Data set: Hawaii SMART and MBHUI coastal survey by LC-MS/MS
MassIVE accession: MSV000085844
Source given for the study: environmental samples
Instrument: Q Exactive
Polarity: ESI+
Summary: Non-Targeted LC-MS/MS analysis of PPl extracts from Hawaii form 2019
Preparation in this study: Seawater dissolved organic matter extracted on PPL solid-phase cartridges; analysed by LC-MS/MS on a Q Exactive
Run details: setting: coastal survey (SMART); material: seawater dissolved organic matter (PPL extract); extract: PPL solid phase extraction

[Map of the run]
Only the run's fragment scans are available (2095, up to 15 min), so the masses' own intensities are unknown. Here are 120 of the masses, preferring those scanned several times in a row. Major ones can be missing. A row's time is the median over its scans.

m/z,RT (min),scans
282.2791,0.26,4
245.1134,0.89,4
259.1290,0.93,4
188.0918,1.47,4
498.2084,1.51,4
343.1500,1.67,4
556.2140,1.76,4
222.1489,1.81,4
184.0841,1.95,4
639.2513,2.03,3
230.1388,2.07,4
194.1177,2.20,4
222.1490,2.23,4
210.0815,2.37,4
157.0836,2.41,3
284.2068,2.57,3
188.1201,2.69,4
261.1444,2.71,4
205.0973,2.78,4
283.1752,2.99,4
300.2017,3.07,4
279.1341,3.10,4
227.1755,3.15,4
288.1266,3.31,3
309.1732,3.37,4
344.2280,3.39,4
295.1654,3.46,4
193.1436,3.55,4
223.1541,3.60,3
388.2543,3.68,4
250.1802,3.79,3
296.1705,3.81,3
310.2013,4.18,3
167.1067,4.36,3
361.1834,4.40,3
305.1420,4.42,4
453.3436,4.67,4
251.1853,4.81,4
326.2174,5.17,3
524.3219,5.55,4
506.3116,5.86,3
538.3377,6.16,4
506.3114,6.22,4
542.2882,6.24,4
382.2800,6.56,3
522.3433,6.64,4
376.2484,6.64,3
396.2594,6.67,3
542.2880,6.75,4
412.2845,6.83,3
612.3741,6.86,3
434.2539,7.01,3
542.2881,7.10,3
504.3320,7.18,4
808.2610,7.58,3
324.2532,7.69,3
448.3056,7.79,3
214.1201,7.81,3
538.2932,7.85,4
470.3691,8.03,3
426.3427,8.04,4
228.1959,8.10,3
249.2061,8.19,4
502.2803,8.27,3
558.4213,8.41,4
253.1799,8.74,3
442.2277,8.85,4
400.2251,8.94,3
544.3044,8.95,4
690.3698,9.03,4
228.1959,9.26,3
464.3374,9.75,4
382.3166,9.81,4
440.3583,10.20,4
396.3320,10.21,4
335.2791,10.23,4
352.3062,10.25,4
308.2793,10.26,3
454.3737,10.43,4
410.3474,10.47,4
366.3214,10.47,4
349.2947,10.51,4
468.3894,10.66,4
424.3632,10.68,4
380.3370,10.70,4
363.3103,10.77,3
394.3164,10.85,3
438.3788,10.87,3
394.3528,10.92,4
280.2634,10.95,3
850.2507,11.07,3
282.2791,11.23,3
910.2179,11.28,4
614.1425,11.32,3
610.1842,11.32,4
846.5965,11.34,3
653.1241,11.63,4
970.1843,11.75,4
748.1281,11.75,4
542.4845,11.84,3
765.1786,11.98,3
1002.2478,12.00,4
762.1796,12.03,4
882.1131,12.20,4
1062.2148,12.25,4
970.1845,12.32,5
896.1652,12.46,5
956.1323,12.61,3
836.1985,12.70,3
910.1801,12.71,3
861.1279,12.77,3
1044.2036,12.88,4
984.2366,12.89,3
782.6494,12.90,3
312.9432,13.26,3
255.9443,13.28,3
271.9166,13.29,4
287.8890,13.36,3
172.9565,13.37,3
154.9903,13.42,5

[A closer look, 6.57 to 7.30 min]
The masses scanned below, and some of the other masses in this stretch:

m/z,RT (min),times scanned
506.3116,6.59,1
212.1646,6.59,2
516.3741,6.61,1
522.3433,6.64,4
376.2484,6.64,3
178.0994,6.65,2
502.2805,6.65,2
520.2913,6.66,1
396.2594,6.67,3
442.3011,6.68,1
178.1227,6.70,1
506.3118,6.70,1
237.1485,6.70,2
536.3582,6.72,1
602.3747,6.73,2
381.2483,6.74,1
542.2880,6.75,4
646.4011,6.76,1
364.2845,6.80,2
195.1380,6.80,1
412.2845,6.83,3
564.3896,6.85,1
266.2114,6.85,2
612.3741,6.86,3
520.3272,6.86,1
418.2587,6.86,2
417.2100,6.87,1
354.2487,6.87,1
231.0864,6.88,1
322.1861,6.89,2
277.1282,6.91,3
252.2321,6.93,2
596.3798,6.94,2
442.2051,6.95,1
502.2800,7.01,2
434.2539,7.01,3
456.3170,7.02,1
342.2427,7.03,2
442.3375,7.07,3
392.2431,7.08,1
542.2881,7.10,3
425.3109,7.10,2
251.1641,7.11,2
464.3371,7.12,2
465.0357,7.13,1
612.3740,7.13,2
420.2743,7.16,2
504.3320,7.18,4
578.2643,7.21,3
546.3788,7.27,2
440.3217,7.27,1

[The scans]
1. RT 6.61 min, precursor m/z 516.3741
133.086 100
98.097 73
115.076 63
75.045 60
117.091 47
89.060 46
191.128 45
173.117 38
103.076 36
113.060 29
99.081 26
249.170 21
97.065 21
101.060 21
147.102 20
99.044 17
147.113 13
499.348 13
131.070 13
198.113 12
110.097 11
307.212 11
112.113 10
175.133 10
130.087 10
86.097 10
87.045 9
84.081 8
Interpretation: Ion formula C24H54NO10+; adduct and structure open.
Peaks: 499.348: C24H51O10+ (loss of NH3); 249.170: C12H25O5+; 198.113: C10H16NO3+; 191.128: C9H19O4+; 175.133: C9H19O3+; 173.117: C9H17O3+; 147.102: C7H15O3+; 133.086: C6H13O3+; 131.070: C6H11O3+; 117.091: C6H13O2+; 115.076: C6H11O2+; 113.060: C6H9O2+; 103.076: C5H11O2+; 101.060: C5H9O2+; 99.081: C6H11O+; 99.044: C5H7O2+; 97.065: C6H9O+; 89.060: C4H9O2+; 87.045: C4H7O2+; 75.045: C3H7O2+

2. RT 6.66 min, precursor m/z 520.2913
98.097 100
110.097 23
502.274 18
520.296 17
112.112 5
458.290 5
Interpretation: Tentative composition C28H42NO8+. Another ion of the same compound would help confirm this.
Peaks: 520.296: C28H42NO8+ (precursor); 458.290: C27H40NO5+ (loss of CH2O3); 112.112: C7H14N+; 110.097: C7H12N+; 98.097: C6H12N+

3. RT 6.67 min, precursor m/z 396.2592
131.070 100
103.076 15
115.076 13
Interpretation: Tentative composition C18H38NO8+.
Peaks: 131.070: C6H11O3+; 115.076: C6H11O2+; 103.076: C5H11O2+

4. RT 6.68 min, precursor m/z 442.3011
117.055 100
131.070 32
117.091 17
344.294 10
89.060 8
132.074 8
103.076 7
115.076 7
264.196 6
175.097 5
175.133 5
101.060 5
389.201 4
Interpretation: C20H44NO9+; most likely C20H40O9 as [M+NH4]+. No structure assigned.
Peaks: 175.133: C9H19O3+; 175.097: C8H15O4+; 131.070: C6H11O3+; 117.091: C6H13O2+; 117.055: C5H9O3+; 115.076: C6H11O2+; 103.076: C5H11O2+; 101.060: C5H9O2+; 89.060: C4H9O2+

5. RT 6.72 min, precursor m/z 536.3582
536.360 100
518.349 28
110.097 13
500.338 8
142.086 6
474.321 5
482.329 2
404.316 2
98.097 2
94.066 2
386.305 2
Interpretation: Tentative composition C30H50NO7+.
Peaks: 536.360: C30H50NO7+ (precursor); 518.349: C30H48NO6+ (loss of H2O); 500.338: C30H46NO5+ (loss of 2 H2O); 482.329: C30H44NO4+ (loss of 3 H2O); 404.316: C25H42NO3+; 142.086: C7H12NO2+; 110.097: C7H12N+; 98.097: C6H12N+; 94.066: C6H8N+

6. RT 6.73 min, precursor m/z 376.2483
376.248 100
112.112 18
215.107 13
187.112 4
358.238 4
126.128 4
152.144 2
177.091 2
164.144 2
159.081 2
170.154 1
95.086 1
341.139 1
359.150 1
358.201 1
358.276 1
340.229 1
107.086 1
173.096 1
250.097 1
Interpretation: Ion formula C22H34NO4+; adduct and structure open.
Peaks: 376.248: C22H34NO4+ (precursor); 358.238: C22H32NO3+ (loss of H2O); 340.229: C22H30NO2+ (loss of 2 H2O); 215.107: C14H15O2+; 187.112: C13H15O+; 177.091: C11H13O2+; 173.096: C12H13O+; 170.154: C10H20NO+; 164.144: C11H18N+; 159.081: C11H11O+; 152.144: C10H18N+; 126.128: C8H16N+; 112.112: C7H14N+; 107.086: C8H11+; 95.086: C7H11+

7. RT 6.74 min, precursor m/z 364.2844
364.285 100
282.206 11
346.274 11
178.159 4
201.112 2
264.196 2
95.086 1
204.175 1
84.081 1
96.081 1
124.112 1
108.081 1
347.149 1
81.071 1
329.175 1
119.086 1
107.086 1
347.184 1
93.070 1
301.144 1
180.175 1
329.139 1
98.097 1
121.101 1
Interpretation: Ion formula C22H38NO3+; adduct and structure open.
Peaks: 364.285: C22H38NO3+ (precursor); 346.274: C22H36NO2+ (loss of H2O); 282.206: C16H28NO3+ (loss of C6H10); 264.196: C16H26NO2+; 204.175: C14H22N+; 180.175: C12H22N+; 178.159: C12H20N+; 124.112: C8H14N+; 121.101: C9H13+; 119.086: C9H11+; 108.081: C7H10N+; 107.086: C8H11+; 98.097: C6H12N+; 96.081: C6H10N+; 95.086: C7H11+; 93.070: C7H9+; 84.081: C5H10N+; 81.071: C6H9+

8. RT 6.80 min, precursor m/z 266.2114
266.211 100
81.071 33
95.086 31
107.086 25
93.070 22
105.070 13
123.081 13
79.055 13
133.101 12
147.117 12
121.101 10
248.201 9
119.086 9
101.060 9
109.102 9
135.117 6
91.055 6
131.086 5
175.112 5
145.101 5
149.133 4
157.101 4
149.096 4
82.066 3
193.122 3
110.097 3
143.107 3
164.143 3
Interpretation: Ion formula C16H28NO2+; adduct and structure open.
Peaks: 266.211: C16H28NO2+ (precursor); 248.201: C16H26NO+ (loss of H2O); 193.122: C12H17O2+ (loss of C4H11N); 164.143: C11H18N+; 149.133: C11H17+; 149.096: C10H13O+; 147.117: C11H15+; 145.101: C11H13+; 143.107: C8H15O2+; 135.117: C10H15+; 133.101: C10H13+; 131.086: C10H11+; 123.081: C8H11O+; 121.101: C9H13+; 119.086: C9H11+; 110.097: C7H12N+; 109.102: C8H13+; 107.086: C8H11+; 105.070: C8H9+; 101.060: C5H9O2+; 95.086: C7H11+; 93.070: C7H9+; 91.055: C7H7+; 82.066: C5H8N+; 81.071: C6H9+; 79.055: C6H7+

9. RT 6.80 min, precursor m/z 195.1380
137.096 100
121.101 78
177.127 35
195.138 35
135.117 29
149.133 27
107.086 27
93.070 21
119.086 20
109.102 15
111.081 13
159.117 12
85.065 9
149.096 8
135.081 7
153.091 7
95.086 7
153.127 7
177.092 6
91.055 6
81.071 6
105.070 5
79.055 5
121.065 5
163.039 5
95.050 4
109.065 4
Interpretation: Ion formula C12H19O2+; adduct and structure open.
Peaks: 195.138: C12H19O2+ (precursor); 177.127: C12H17O+ (loss of H2O); 159.117: C12H15+ (loss of 2 H2O); 153.127: C10H17O+ (loss of C2H2O); 153.091: C9H13O2+ (loss of C3H6); 149.133: C11H17+ (loss of CH2O2); 149.096: C10H13O+ (loss of C2H6O); 137.096: C9H13O+ (loss of C3H6O); 135.117: C10H15+ (loss of C2H4O2); 135.081: C9H11O+ (loss of C3H8O); 121.101: C9H13+ (loss of C3H6O2); 121.065: C8H9O+ (loss of C4H10O); 119.086: C9H11+ (loss of C3H8O2); 111.081: C7H11O+ (loss of C5H8O); 109.102: C8H13+ (loss of C4H6O2); 109.065: C7H9O+ (loss of C5H10O); 107.086: C8H11+ (loss of C4H8O2); 105.070: C8H9+ (loss of C4H10O2); 95.086: C7H11+; 95.050: C6H7O+; 93.070: C7H9+; 91.055: C7H7+; 85.065: C5H9O+; 81.071: C6H9+; 79.055: C6H7+

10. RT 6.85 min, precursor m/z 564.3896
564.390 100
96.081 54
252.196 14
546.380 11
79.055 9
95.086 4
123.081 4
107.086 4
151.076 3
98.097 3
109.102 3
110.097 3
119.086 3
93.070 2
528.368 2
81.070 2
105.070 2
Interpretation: Ion formula C32H54NO7+; adduct and structure open.
Peaks: 564.390: C32H54NO7+ (precursor); 546.380: C32H52NO6+ (loss of H2O); 528.368: C32H50NO5+ (loss of 2 H2O); 252.196: C15H26NO2+; 151.076: C9H11O2+; 123.081: C8H11O+; 119.086: C9H11+; 110.097: C7H12N+; 109.102: C8H13+; 107.086: C8H11+; 105.070: C8H9+; 98.097: C6H12N+; 96.081: C6H10N+; 95.086: C7H11+; 93.070: C7H9+; 81.070: C6H9+; 79.055: C6H7+

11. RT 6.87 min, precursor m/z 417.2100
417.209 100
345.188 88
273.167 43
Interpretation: C18H34NaO9+; most likely C18H34O9 as [M+Na]+. No structure assigned. Likely class: Carboxylic acids and derivatives.
Peaks: 417.209: C18H34NaO9+ (precursor); 345.188: C15H30NaO7+ (loss of C3H4O2); 273.167: C12H26NaO5+
Candidates for C18H34O9 [M+Na]+, with the chance of each: O=C(O)CCOCCCOCCCOCCCOCCCOCCC(=O)O (in silico) 15%; C=CCOCCOCCOCCOCCOCCOCCOCCC(=O)O 8%; not listed 77%

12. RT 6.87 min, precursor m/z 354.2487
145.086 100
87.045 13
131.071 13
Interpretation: C16H36NO7+; most likely C16H32O7 as [M+NH4]+. No structure assigned.
Peaks: 145.086: C7H13O3+; 131.071: C6H11O3+; 87.045: C4H7O2+

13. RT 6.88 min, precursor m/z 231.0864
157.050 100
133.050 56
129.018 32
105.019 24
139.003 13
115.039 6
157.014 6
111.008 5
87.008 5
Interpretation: C10H15O6+; most likely C10H14O6 as [M+H]+. No structure assigned.
Peaks: 157.050: C7H9O4+ (loss of C3H6O2); 157.014: C6H5O5+ (loss of C4H10O); 133.050: C5H9O4+ (loss of C5H6O2); 129.018: C5H5O4+; 115.039: C5H7O3+; 111.008: C5H3O3+; 105.019: C3H5O4+; 87.008: C3H3O3+
Candidates, with the chance of each: 5-ethoxy-3-ethoxycarbonyl-3-hydroxy-5-oxopentanoic acid, CCOC(=O)CC(O)(CC(=O)O)C(=O)OCC as [M+H-H2O]+ 7%; CCOC(=O)CC(=O)CC(=O)C(=O)OCC as [M+H]+ (in silico) 6%; CCOC(=O)CC(O)(CC(=O)OCC)C(=O)O as [M+H-H2O]+ 5%; not listed 82%

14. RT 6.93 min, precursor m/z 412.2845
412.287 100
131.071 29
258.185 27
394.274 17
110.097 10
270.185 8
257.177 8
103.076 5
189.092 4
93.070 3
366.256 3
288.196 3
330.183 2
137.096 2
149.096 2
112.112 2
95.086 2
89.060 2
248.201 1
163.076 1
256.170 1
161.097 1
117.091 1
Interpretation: Ion formula C26H38NO3+; adduct and structure open.
Peaks: 412.287: C26H38NO3+ (precursor); 394.274: C26H36NO2+ (loss of H2O); 288.196: C18H26NO2+; 270.185: C18H24NO+; 258.185: C17H24NO+; 257.177: C17H23NO+•; 256.170: C17H22NO+; 248.201: C16H26NO+; 189.092: C12H13O2+; 163.076: C10H11O2+; 161.097: C11H13O+; 149.096: C10H13O+; 137.096: C9H13O+; 131.071: C6H11O3+; 117.091: C6H13O2+; 112.112: C7H14N+; 110.097: C7H12N+; 103.076: C5H11O2+; 95.086: C7H11+; 93.070: C7H9+

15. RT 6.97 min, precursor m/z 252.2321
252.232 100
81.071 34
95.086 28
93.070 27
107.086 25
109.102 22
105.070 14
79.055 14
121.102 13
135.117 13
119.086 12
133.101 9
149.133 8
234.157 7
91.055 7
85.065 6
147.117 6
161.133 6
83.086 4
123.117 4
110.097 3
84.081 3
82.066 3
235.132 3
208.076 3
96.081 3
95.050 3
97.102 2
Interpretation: C16H30NO+; most likely C16H29NO as [M+H]+. No structure assigned.
Peaks: 252.232: C16H30NO+ (precursor); 149.133: C11H17+; 135.117: C10H15+; 133.101: C10H13+; 123.117: C9H15+; 121.102: C9H13+; 119.086: C9H11+; 110.097: C7H12N+; 109.102: C8H13+; 107.086: C8H11+; 105.070: C8H9+; 97.102: C7H13+; 96.081: C6H10N+; 95.086: C7H11+; 95.050: C6H7O+; 93.070: C7H9+; 91.055: C7H7+; 85.065: C5H9O+; 84.081: C5H10N+; 83.086: C6H11+; 82.066: C5H8N+; 81.071: C6H9+; 79.055: C6H7+

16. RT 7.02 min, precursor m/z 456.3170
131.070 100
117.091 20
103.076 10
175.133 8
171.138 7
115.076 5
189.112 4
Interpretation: C21H46NO9+; most likely C21H42O9 as [M+NH4]+. No structure assigned.
Peaks: 189.112: C9H17O4+; 175.133: C9H19O3+; 171.138: C10H19O2+; 131.070: C6H11O3+; 117.091: C6H13O2+; 115.076: C6H11O2+; 103.076: C5H11O2+
Candidates for C21H42O9 [M+NH4]+, with the chance of each: CC(O)COC(C)COC(C)COC(C)COC(C)COC(C)COC(C)C(=O)O (in silico) 19%; CC(O)COC(C)COC(C)COC(C)COC(C)COC(C)COCCC(=O)O 8%; not listed 73%

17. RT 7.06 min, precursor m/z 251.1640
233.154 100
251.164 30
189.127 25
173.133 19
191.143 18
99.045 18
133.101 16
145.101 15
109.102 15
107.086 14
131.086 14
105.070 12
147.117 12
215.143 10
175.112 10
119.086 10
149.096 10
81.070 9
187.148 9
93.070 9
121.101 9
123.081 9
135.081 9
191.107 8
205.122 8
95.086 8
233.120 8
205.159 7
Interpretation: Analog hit: 5-hydroxyculmorin | CC1(C)C(O)CCC2(C)C3C(O)CC2(C)C(O)C31 | [M+H-H2O]+ | delta +13.9793 | +O -H2. Ion formula C15H23O3+. Most simply CH2 oxidized to a carbonyl, position undetermined. The formula is firmer than the structure.
Peaks: 251.164: C15H23O3+ (precursor); 233.154: C15H21O2+ (loss of H2O); 215.143: C15H19O+ (loss of 2 H2O); 205.159: C14H21O+ (loss of CH2O2); 191.143: C13H19O+ (loss of C2H4O2); 191.107: C12H15O2+ (loss of C3H8O); 189.127: C13H17O+ (loss of C2H6O2); 175.112: C12H15O+ (loss of C3H8O2); 173.133: C13H17+ (loss of C2H6O3); 149.096: C10H13O+; 147.117: C11H15+; 145.101: C11H13+; 135.081: C9H11O+; 133.101: C10H13+; 131.086: C10H11+; 123.081: C8H11O+; 121.101: C9H13+; 119.086: C9H11+; 109.102: C8H13+; 107.086: C8H11+; 105.070: C8H9+; 99.045: C5H7O2+; 95.086: C7H11+; 93.070: C7H9+; 81.070: C6H9+

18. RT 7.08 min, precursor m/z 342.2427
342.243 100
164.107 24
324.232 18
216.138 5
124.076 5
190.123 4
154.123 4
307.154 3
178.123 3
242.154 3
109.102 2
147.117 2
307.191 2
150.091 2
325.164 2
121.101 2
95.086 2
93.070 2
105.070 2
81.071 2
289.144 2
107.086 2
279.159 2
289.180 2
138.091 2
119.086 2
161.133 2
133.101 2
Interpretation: Ion formula C22H32NO2+; adduct and structure open.
Peaks: 342.243: C22H32NO2+ (precursor); 216.138: C14H18NO+; 190.123: C12H16NO+; 178.123: C11H16NO+; 164.107: C10H14NO+; 161.133: C12H17+; 154.123: C9H16NO+; 150.091: C9H12NO+; 147.117: C11H15+; 138.091: C8H12NO+; 133.101: C10H13+; 124.076: C7H10NO+; 121.101: C9H13+; 119.086: C9H11+; 109.102: C8H13+; 107.086: C8H11+; 105.070: C8H9+; 95.086: C7H11+; 93.070: C7H9+; 81.071: C6H9+

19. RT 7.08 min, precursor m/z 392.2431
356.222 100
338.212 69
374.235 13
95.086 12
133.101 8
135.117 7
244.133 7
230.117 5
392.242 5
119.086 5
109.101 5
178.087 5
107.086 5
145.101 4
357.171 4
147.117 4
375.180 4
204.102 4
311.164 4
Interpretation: C22H34NO5+; most likely C22H33NO5 as [M+H]+. No structure assigned.
Peaks: 392.242: C22H34NO5+ (precursor); 356.222: C22H30NO3+ (loss of 2 H2O); 338.212: C22H28NO2+ (loss of 3 H2O); 311.164: C20H23O3+; 244.133: C15H18NO2+; 230.117: C14H16NO2+; 204.102: C12H14NO2+; 178.087: C10H12NO2+; 147.117: C11H15+; 145.101: C11H13+; 135.117: C10H15+; 133.101: C10H13+; 119.086: C9H11+; 109.101: C8H13+; 107.086: C8H11+; 95.086: C7H11+
Candidates for C22H33NO5 [M+H]+, with the chance of each: CC1(O)CC23CCC1CC2C12CCCC4(C)C(=O)N(CCO)C1OC3C(O)C42 37%; not listed 63%

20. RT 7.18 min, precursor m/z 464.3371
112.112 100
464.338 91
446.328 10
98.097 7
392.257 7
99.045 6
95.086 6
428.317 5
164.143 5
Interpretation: Ion formula C27H46NO5+; adduct and structure open.
Peaks: 464.338: C27H46NO5+ (precursor); 446.328: C27H44NO4+ (loss of H2O); 428.317: C27H42NO3+ (loss of 2 H2O); 164.143: C11H18N+; 112.112: C7H14N+; 99.045: C5H7O2+; 98.097: C6H12N+; 95.086: C7H11+

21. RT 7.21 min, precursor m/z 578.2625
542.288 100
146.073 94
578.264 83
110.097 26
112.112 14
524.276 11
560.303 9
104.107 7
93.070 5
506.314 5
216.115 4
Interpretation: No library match. Formula: undetermined. Neutral losses: HCl to 542.288. By mass alone: 112.112 C7H14N+, 110.097 C7H12N+, 104.107 C5H14NO+.

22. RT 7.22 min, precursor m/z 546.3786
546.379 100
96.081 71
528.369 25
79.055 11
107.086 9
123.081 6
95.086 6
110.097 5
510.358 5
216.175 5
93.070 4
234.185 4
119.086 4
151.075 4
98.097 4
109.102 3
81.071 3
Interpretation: Ion formula C32H52NO6+; adduct and structure open.
Peaks: 546.379: C32H52NO6+ (precursor); 528.369: C32H50NO5+ (loss of H2O); 510.358: C32H48NO4+ (loss of 2 H2O); 234.185: C15H24NO+; 216.175: C15H22N+; 151.075: C9H11O2+; 123.081: C8H11O+; 119.086: C9H11+; 110.097: C7H12N+; 109.102: C8H13+; 107.086: C8H11+; 98.097: C6H12N+; 96.081: C6H10N+; 95.086: C7H11+; 93.070: C7H9+; 81.071: C6H9+; 79.055: C6H7+

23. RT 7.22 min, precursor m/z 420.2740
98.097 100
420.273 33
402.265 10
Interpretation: Ion formula C24H38NO5+; adduct and structure open.
Peaks: 420.273: C24H38NO5+ (precursor); 402.265: C24H36NO4+ (loss of H2O); 98.097: C6H12N+

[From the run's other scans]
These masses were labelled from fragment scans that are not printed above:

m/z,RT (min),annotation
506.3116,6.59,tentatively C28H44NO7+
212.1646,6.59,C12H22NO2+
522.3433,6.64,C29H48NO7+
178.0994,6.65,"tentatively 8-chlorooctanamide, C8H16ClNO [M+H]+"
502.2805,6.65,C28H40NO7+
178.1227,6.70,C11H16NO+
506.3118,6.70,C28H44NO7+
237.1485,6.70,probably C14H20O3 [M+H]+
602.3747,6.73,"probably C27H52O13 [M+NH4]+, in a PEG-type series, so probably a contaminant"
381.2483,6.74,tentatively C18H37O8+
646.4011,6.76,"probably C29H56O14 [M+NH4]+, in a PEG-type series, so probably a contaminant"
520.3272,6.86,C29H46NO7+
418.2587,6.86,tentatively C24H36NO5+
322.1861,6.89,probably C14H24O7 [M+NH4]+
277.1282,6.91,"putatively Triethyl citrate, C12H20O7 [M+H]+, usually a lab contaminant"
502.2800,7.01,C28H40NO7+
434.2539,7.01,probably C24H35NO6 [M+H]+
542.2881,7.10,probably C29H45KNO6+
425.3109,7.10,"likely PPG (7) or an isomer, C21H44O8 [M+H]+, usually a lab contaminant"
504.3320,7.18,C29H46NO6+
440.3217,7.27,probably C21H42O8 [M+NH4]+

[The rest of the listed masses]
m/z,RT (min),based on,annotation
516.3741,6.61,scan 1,C24H54NO10+
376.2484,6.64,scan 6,C22H34NO4+
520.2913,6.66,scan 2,tentatively C28H42NO8+
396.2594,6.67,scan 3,tentatively C18H38NO8+
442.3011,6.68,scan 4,probably C20H40O9 [M+NH4]+
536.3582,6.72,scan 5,tentatively C30H50NO7+
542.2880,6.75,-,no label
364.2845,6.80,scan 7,C22H38NO3+
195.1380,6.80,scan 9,C12H19O2+
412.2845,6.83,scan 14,C26H38NO3+
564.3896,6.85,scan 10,C32H54NO7+
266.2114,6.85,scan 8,C16H28NO2+
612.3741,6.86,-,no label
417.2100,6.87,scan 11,probably C18H34O9 [M+Na]+
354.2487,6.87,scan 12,probably C16H32O7 [M+NH4]+
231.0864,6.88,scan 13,probably C10H14O6 [M+H]+
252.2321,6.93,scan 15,probably C16H29NO [M+H]+
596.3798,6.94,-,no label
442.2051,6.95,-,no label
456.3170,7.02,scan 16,probably C21H42O9 [M+NH4]+
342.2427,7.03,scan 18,C22H32NO2+
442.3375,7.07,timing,"probably [M+NH4]+ of the molecule that gives 425.3109 (likely PPG (7) or an isomer), usually a lab contaminant"
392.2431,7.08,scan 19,probably C22H33NO5 [M+H]+
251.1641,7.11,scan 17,C15H23O3+
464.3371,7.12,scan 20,C27H46NO5+
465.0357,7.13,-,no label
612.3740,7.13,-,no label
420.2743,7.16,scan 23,C24H38NO5+
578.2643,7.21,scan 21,no label
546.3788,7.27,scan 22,C32H52NO6+

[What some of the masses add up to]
- At 7.10 min, 2 masses probably come from one molecule, likely PPG (7) or an isomer (C21H44O8), usually a lab contaminant: 425.3109 [M+H]+ and 442.3375 [M+NH4]+.